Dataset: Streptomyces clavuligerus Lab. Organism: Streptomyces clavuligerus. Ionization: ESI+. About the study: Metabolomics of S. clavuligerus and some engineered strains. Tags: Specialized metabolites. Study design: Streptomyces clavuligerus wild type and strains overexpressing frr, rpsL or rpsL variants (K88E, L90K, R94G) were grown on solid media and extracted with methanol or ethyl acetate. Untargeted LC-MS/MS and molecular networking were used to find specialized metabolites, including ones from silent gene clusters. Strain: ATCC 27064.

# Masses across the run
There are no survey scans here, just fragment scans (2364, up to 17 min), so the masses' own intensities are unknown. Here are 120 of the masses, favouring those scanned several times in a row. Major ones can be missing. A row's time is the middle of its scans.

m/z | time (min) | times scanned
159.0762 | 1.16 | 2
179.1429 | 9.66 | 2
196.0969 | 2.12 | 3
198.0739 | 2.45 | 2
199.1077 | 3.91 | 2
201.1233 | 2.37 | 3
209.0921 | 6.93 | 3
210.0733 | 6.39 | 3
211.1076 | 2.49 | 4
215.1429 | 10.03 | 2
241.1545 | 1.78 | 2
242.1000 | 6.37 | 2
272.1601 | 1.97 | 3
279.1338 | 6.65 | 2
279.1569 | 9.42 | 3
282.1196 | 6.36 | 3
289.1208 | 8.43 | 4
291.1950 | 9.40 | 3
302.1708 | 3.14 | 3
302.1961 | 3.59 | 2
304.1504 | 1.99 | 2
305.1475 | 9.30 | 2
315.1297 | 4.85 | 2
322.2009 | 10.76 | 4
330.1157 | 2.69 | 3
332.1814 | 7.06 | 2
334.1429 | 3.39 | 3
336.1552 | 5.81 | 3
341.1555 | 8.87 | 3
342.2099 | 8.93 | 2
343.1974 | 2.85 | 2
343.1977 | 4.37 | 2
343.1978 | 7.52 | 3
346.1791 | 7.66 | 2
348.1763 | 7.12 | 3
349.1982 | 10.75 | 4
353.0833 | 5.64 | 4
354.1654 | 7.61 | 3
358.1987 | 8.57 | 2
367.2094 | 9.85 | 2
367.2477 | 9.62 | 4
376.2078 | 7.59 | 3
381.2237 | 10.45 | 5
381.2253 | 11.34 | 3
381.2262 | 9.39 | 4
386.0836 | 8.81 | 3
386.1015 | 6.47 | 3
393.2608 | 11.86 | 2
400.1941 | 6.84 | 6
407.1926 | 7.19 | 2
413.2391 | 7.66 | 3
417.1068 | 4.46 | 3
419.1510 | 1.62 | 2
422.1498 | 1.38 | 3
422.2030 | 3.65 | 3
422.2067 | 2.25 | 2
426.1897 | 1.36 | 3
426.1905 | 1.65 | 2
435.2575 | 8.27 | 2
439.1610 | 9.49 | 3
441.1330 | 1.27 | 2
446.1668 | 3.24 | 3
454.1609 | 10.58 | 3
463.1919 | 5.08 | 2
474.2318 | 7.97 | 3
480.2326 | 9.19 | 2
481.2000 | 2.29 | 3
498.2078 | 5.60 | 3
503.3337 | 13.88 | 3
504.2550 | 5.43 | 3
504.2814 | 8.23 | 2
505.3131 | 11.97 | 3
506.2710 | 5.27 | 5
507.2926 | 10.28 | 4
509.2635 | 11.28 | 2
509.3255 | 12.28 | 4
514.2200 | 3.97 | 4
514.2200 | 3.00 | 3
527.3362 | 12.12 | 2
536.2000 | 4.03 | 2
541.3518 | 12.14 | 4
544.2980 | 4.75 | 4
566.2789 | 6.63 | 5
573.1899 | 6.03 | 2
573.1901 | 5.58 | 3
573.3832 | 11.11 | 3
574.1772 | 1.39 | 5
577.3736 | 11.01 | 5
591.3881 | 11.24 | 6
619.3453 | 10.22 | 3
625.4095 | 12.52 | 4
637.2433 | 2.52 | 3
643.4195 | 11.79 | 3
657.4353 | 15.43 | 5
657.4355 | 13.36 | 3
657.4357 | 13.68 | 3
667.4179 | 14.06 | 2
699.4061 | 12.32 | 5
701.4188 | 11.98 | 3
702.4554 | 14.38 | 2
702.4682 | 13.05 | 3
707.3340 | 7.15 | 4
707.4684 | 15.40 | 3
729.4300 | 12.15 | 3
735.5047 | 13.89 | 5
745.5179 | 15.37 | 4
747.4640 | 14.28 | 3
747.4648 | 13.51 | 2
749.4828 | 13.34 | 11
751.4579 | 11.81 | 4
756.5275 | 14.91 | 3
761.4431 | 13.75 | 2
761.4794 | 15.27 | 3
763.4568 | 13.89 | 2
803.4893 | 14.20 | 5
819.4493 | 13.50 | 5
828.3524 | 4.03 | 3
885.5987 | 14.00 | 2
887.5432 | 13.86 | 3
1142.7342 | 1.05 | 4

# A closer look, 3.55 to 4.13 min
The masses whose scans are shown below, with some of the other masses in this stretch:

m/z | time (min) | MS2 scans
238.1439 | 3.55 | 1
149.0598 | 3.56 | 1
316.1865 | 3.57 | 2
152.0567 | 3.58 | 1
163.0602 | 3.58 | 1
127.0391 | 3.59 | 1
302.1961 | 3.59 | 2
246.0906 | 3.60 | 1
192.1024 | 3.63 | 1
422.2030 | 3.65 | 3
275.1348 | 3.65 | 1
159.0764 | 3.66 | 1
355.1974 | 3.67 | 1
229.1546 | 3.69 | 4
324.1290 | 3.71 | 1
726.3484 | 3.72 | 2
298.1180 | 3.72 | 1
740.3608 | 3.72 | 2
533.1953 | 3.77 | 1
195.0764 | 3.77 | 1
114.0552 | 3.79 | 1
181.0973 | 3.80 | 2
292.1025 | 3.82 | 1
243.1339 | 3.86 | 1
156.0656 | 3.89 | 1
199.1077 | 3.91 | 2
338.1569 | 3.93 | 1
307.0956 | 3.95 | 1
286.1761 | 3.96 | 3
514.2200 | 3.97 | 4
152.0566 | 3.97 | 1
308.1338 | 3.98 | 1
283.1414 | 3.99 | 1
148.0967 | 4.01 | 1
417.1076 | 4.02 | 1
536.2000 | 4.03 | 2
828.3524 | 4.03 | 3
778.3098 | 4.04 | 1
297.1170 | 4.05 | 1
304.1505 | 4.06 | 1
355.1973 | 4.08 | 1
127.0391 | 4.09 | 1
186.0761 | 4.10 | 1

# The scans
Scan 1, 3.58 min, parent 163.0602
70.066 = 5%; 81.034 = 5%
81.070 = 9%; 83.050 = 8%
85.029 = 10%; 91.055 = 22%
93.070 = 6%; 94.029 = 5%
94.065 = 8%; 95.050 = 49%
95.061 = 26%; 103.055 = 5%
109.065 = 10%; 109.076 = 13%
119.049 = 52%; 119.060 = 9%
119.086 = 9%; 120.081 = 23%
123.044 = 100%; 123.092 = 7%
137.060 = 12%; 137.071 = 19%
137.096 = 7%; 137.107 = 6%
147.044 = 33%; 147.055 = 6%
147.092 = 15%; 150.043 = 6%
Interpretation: By mass alone: 119.060 C7H7N2+, 109.065 C7H9O+, 95.061 C5H7N2+, 95.050 C6H7O+, 94.065 C6H8N+, 94.029 C5H4NO+, 93.070 C7H9+, 83.050 C5H7O+.

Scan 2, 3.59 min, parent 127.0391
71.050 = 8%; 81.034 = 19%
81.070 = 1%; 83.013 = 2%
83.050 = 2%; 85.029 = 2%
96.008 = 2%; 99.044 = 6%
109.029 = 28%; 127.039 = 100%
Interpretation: Composition C6H7O3+; not identified further. Confidence 1.00.
Assigned peaks: 71.050 = C4H7O+; 81.034 = C5H5O+; 83.013 = C4H3O2+; 83.050 = C5H7O+; 85.029 = C4H5O2+; 99.044 = C5H7O2+; 109.029 = C6H5O2+; 127.039 = precursor

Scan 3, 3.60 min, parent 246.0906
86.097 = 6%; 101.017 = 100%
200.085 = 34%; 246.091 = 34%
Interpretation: Ion C9H16N3O3S+, likely [M+H]+ of C9H15N3O3S; structure open. Confidence 0.84. Likely class: Carboxylic acids and derivatives.
Assigned peaks: 86.097 = C5H12N+; 101.017 = C3H5N2S+; 200.085 = C8H14N3OS+; 246.091 = precursor
Ranked candidates for C9H15N3O3S [M+H]+: CC(C)C(NC(=O)C1CSC(N)=N1)C(=O)O (in silico), p=0.21; not listed, p=0.79

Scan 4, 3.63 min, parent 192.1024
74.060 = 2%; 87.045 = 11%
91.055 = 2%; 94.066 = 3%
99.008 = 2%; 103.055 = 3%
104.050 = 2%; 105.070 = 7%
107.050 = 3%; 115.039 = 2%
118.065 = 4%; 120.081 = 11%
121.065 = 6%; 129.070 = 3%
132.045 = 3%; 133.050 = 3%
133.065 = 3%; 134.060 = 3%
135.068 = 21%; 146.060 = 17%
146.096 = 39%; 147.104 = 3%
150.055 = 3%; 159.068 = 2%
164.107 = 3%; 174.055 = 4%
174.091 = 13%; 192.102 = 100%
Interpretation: Composition C11H14NO2+; not identified further. Confidence 0.99.
Assigned peaks: 74.060 = C3H8NO+; 87.045 = C4H7O2+; 91.055 = C7H7+; 94.066 = C6H8N+; 103.055 = C8H7+; 104.050 = C7H6N+; 105.070 = C8H9+; 107.050 = C7H7O+; 118.065 = C8H8N+; 120.081 = C8H10N+; 121.065 = C8H9O+; 129.070 = C10H9+; 132.045 = C8H6NO+; 133.065 = C9H9O+; 134.060 = C8H8NO+; 135.068 = C8H9NO+•; 146.060 = C9H8NO+; 146.096 = C10H12N+; 150.055 = C8H8NO2+; 164.107 = C10H14NO+; 174.091 = C11H12NO+; 192.102 = precursor

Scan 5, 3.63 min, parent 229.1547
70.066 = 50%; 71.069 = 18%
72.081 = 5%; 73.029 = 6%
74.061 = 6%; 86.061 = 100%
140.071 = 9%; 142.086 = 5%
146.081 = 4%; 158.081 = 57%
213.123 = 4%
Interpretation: Composition C11H21N2O3+; not identified further. Possibly formed in the source. Confidence 0.94.
Assigned peaks: 70.066 = C4H8N+; 72.081 = C4H10N+; 73.029 = C3H5O2+; 74.061 = C3H8NO+; 86.061 = C4H8NO+; 140.071 = C7H10NO2+; 142.086 = C7H12NO2+; 146.081 = C6H12NO3+; 158.081 = C7H12NO3+; 213.123 = C10H17N2O3+

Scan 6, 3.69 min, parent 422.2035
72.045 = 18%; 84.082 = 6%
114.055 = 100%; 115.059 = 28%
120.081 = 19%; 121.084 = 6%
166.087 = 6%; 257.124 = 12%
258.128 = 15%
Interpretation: By mass alone: 166.087 C9H12NO2+, 120.081 C8H10N+, 114.055 C5H8NO2+.

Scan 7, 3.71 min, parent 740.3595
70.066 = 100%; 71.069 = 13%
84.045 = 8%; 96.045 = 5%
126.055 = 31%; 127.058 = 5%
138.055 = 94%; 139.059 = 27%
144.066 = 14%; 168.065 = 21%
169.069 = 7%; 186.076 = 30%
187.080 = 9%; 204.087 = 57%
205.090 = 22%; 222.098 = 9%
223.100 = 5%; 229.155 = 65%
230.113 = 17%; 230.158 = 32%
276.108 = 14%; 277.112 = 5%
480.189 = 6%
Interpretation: By mass alone: 168.065 C8H10NO3+, 144.066 C6H10NO3+, 138.055 C7H8NO2+, 126.055 C6H8NO2+.

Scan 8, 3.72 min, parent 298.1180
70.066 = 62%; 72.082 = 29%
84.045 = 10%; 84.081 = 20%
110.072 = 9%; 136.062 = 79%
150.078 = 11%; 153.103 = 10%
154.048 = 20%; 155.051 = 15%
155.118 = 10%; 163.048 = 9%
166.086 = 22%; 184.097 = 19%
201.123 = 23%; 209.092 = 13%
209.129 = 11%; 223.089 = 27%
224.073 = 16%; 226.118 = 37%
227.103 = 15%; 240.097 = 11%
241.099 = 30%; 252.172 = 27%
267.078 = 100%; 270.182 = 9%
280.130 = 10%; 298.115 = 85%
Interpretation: By mass alone: 155.118 C8H15N2O+, 153.103 C8H13N2O+, 150.078 C6H8N5+, 136.062 C5H6N5+.

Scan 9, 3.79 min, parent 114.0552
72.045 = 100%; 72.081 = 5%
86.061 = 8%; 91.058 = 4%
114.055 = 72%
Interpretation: Ion C5H8NO2+, likely [M+H]+ of C5H7NO2; structure open. Confidence 0.86.
Assigned peaks: 72.045 = C3H6NO+; 86.061 = C4H8NO+; 114.055 = precursor

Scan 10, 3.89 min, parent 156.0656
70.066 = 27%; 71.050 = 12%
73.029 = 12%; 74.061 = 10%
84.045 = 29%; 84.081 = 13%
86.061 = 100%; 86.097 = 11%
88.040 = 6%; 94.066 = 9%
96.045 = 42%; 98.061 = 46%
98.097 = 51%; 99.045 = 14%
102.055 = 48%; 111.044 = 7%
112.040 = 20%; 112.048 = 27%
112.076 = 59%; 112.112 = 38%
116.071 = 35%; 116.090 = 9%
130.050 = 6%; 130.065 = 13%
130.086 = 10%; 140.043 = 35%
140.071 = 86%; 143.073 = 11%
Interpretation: Composition C7H10NO3+; not identified further. Confidence 1.00.
Assigned peaks: 70.066 = C4H8N+; 71.050 = C4H7O+; 73.029 = C3H5O2+; 74.061 = C3H8NO+; 84.045 = C4H6NO+; 84.081 = C5H10N+; 86.061 = C4H8NO+; 88.040 = C3H6NO2+; 94.066 = C6H8N+; 96.045 = C5H6NO+; 98.061 = C5H8NO+; 99.045 = C5H7O2+; 102.055 = C4H8NO2+; 111.044 = C6H7O2+; 112.040 = C5H6NO2+; 112.076 = C6H10NO+; 130.050 = C5H8NO3+

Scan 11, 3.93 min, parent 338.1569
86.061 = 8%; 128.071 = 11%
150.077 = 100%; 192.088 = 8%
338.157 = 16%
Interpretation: Ion C13H20N7O4+, likely [M+H]+ of C13H19N7O4; structure open. Confidence 0.82. Likely class: Purine nucleosides.
Assigned peaks: 86.061 = C4H8NO+; 128.071 = C6H10NO2+; 150.077 = C6H8N5+; 192.088 = C8H10N5O+; 338.157 = precursor

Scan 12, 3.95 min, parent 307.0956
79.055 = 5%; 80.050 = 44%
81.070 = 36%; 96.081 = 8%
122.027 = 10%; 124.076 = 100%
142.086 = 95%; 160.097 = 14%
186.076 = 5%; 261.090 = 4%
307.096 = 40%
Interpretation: Ion C11H19N2O6S+, likely [M+H]+ of C11H18N2O6S; structure open. Confidence 0.87. Likely class: Carboxylic acids and derivatives.
Assigned peaks: 79.055 = C6H7+; 80.050 = C5H6N+; 81.070 = C6H9+; 96.081 = C6H10N+; 122.027 = C3H8NO2S+; 124.076 = C7H10NO+; 142.086 = C7H12NO2+; 160.097 = C7H14NO3+; 186.076 = C8H12NO4+; 261.090 = C10H17N2O4S+; 307.096 = precursor

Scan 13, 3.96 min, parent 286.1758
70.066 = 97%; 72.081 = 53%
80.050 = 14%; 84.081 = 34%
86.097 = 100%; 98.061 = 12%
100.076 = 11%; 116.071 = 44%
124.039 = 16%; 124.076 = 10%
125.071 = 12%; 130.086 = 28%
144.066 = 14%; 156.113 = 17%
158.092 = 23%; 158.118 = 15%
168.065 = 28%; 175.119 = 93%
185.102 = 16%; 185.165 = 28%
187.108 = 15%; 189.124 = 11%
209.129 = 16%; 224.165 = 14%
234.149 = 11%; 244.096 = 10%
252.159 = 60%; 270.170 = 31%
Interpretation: Tentative composition C13H24N3O4+. Confidence 0.63.
Assigned peaks: 70.066 = C4H8N+; 72.081 = C4H10N+; 80.050 = C5H6N+; 84.081 = C5H10N+; 86.097 = C5H12N+; 98.061 = C5H8NO+; 100.076 = C5H10NO+; 116.071 = C5H10NO2+; 124.039 = C6H6NO2+; 124.076 = C7H10NO+; 125.071 = C6H9N2O+; 130.086 = C6H12NO2+; 144.066 = C6H10NO3+; 156.113 = C7H14N3O+; 158.092 = C6H12N3O2+; 158.118 = C8H16NO2+; 168.065 = C8H10NO3+; 185.165 = C10H21N2O+; 187.108 = C8H15N2O3+; 189.124 = C8H17N2O3+; 209.129 = C11H17N2O2+

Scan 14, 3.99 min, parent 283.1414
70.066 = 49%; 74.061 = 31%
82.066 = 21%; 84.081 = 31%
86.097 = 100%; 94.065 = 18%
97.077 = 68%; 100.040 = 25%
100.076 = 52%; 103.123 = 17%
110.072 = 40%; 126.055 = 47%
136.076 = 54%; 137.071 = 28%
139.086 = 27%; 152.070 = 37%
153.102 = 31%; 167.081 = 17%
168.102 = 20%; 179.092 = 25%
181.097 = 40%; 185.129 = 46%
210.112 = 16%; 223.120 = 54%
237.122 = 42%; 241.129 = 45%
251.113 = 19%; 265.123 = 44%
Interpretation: Losses from the precursor: C2H4O2 to 223.120. By mass alone: 153.102 C8H13N2O+, 152.070 C8H10NO2+, 139.086 C7H11N2O+, 137.071 C7H9N2O+, 136.076 C8H10NO+, 126.055 C6H8NO2+, 110.072 C5H8N3+, 103.123 C5H15N2+, 100.076 C5H10NO+, 100.040 C4H6NO2+, 97.077 C5H9N2+, 94.065 C6H8N+, 86.097 C5H12N+, 84.081 C5H10N+, 82.066 C5H8N+, 74.061 C3H8NO+.

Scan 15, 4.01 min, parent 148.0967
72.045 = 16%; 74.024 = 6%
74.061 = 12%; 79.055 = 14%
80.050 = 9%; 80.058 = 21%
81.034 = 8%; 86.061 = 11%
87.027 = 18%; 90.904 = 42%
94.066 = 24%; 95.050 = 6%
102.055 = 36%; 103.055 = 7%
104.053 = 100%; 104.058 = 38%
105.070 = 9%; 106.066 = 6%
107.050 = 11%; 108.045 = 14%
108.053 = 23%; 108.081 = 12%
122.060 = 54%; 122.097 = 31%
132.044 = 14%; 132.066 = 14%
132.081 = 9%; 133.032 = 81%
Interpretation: Composition C6H14NO3+; not identified further. Some main peaks are unassigned, so the spectrum may be mixed.

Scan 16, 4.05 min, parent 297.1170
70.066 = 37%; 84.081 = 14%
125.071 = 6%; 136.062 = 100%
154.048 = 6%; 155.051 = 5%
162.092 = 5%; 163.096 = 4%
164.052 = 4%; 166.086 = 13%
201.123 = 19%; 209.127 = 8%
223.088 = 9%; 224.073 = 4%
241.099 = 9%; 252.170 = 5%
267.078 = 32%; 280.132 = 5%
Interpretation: Composition C10H18N4NaO5+; not identified further. This ion alone may not settle the call.

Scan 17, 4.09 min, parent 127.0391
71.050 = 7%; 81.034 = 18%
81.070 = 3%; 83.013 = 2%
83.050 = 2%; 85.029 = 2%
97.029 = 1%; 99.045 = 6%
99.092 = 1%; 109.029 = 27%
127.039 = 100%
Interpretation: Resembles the [M+H-H2O]+ spectrum of 3,4-dihydroxyphenylglycol (OCC(O)c1ccc(O)c(O)c1, m/z 153.0546); the precursor differs by -C2H2. That gives C6H7O3+. The formula is firmer than the structure.
Assigned peaks: 71.050 = C4H7O+; 81.034 = C5H5O+; 83.013 = C4H3O2+; 83.050 = C5H7O+; 85.029 = C4H5O2+; 97.029 = C5H5O2+; 99.045 = C5H7O2+; 109.029 = C6H5O2+; 127.039 = precursor

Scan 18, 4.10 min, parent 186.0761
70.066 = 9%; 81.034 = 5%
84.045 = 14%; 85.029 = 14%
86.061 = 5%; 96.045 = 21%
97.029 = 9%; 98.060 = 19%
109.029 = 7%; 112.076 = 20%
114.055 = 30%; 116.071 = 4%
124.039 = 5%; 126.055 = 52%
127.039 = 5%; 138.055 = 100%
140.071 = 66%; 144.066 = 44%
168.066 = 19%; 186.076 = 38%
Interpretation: Composition C8H12NO4+; not identified further. This scan alone may not settle the call. Confidence 0.98.
Assigned peaks: 70.066 = C4H8N+; 81.034 = C5H5O+; 84.045 = C4H6NO+; 85.029 = C4H5O2+; 86.061 = C4H8NO+; 96.045 = C5H6NO+; 97.029 = C5H5O2+; 98.060 = C5H8NO+; 109.029 = C6H5O2+; 112.076 = C6H10NO+; 114.055 = C5H8NO2+; 116.071 = C5H10NO2+; 124.039 = C6H6NO2+; 126.055 = C6H8NO2+; 127.039 = C6H7O3+; 138.055 = C7H8NO2+; 140.071 = C7H10NO2+; 144.066 = C6H10NO3+; 168.066 = C8H10NO3+; 186.076 = precursor

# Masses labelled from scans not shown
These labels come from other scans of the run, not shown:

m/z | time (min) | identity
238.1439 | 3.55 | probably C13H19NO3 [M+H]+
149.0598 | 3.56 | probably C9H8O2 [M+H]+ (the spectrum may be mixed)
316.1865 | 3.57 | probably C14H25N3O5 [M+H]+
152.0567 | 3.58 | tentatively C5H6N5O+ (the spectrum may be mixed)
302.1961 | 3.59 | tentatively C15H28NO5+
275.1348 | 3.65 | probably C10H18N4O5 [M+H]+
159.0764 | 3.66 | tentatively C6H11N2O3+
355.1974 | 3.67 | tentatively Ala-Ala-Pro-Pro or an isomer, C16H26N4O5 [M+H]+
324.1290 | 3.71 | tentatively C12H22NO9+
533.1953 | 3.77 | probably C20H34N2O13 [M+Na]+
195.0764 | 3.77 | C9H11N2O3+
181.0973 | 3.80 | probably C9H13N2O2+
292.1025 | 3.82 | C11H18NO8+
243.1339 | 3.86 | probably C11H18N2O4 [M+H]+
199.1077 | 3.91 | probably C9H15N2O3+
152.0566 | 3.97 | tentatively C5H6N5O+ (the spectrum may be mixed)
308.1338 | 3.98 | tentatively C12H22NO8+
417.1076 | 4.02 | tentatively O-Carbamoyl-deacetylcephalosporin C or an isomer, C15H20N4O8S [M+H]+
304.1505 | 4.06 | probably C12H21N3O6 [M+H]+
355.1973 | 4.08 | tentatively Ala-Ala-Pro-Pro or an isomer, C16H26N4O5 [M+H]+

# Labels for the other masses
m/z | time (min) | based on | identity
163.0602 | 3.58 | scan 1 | unknown
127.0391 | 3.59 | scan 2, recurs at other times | C6H7O3+ (perhaps background, or a peak's tail)
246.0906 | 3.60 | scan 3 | probably C9H15N3O3S [M+H]+
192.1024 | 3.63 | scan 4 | C11H14NO2+
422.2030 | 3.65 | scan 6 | unknown
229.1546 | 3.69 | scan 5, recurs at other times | C11H21N2O3+ (perhaps background, or a peak's tail)
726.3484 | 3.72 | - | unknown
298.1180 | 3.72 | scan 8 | unknown
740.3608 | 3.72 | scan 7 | unknown
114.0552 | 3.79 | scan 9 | probably C5H7NO2 [M+H]+
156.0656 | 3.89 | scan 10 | C7H10NO3+
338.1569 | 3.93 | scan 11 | probably C13H19N7O4 [M+H]+
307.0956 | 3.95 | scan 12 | probably C11H18N2O6S [M+H]+
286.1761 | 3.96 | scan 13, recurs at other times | tentatively C13H24N3O4+ (perhaps background, or a peak's tail)
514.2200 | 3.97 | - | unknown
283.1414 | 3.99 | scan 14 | unknown
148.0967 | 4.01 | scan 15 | probably C6H14NO3+ (the spectrum may be mixed)
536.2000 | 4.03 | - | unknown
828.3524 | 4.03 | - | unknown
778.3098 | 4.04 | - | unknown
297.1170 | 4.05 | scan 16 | probably C10H18N4NaO5+
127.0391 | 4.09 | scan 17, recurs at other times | C6H7O3+ (perhaps background, or a peak's tail)
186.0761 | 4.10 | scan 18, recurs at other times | probably C8H12NO4+ (perhaps background, or a peak's tail)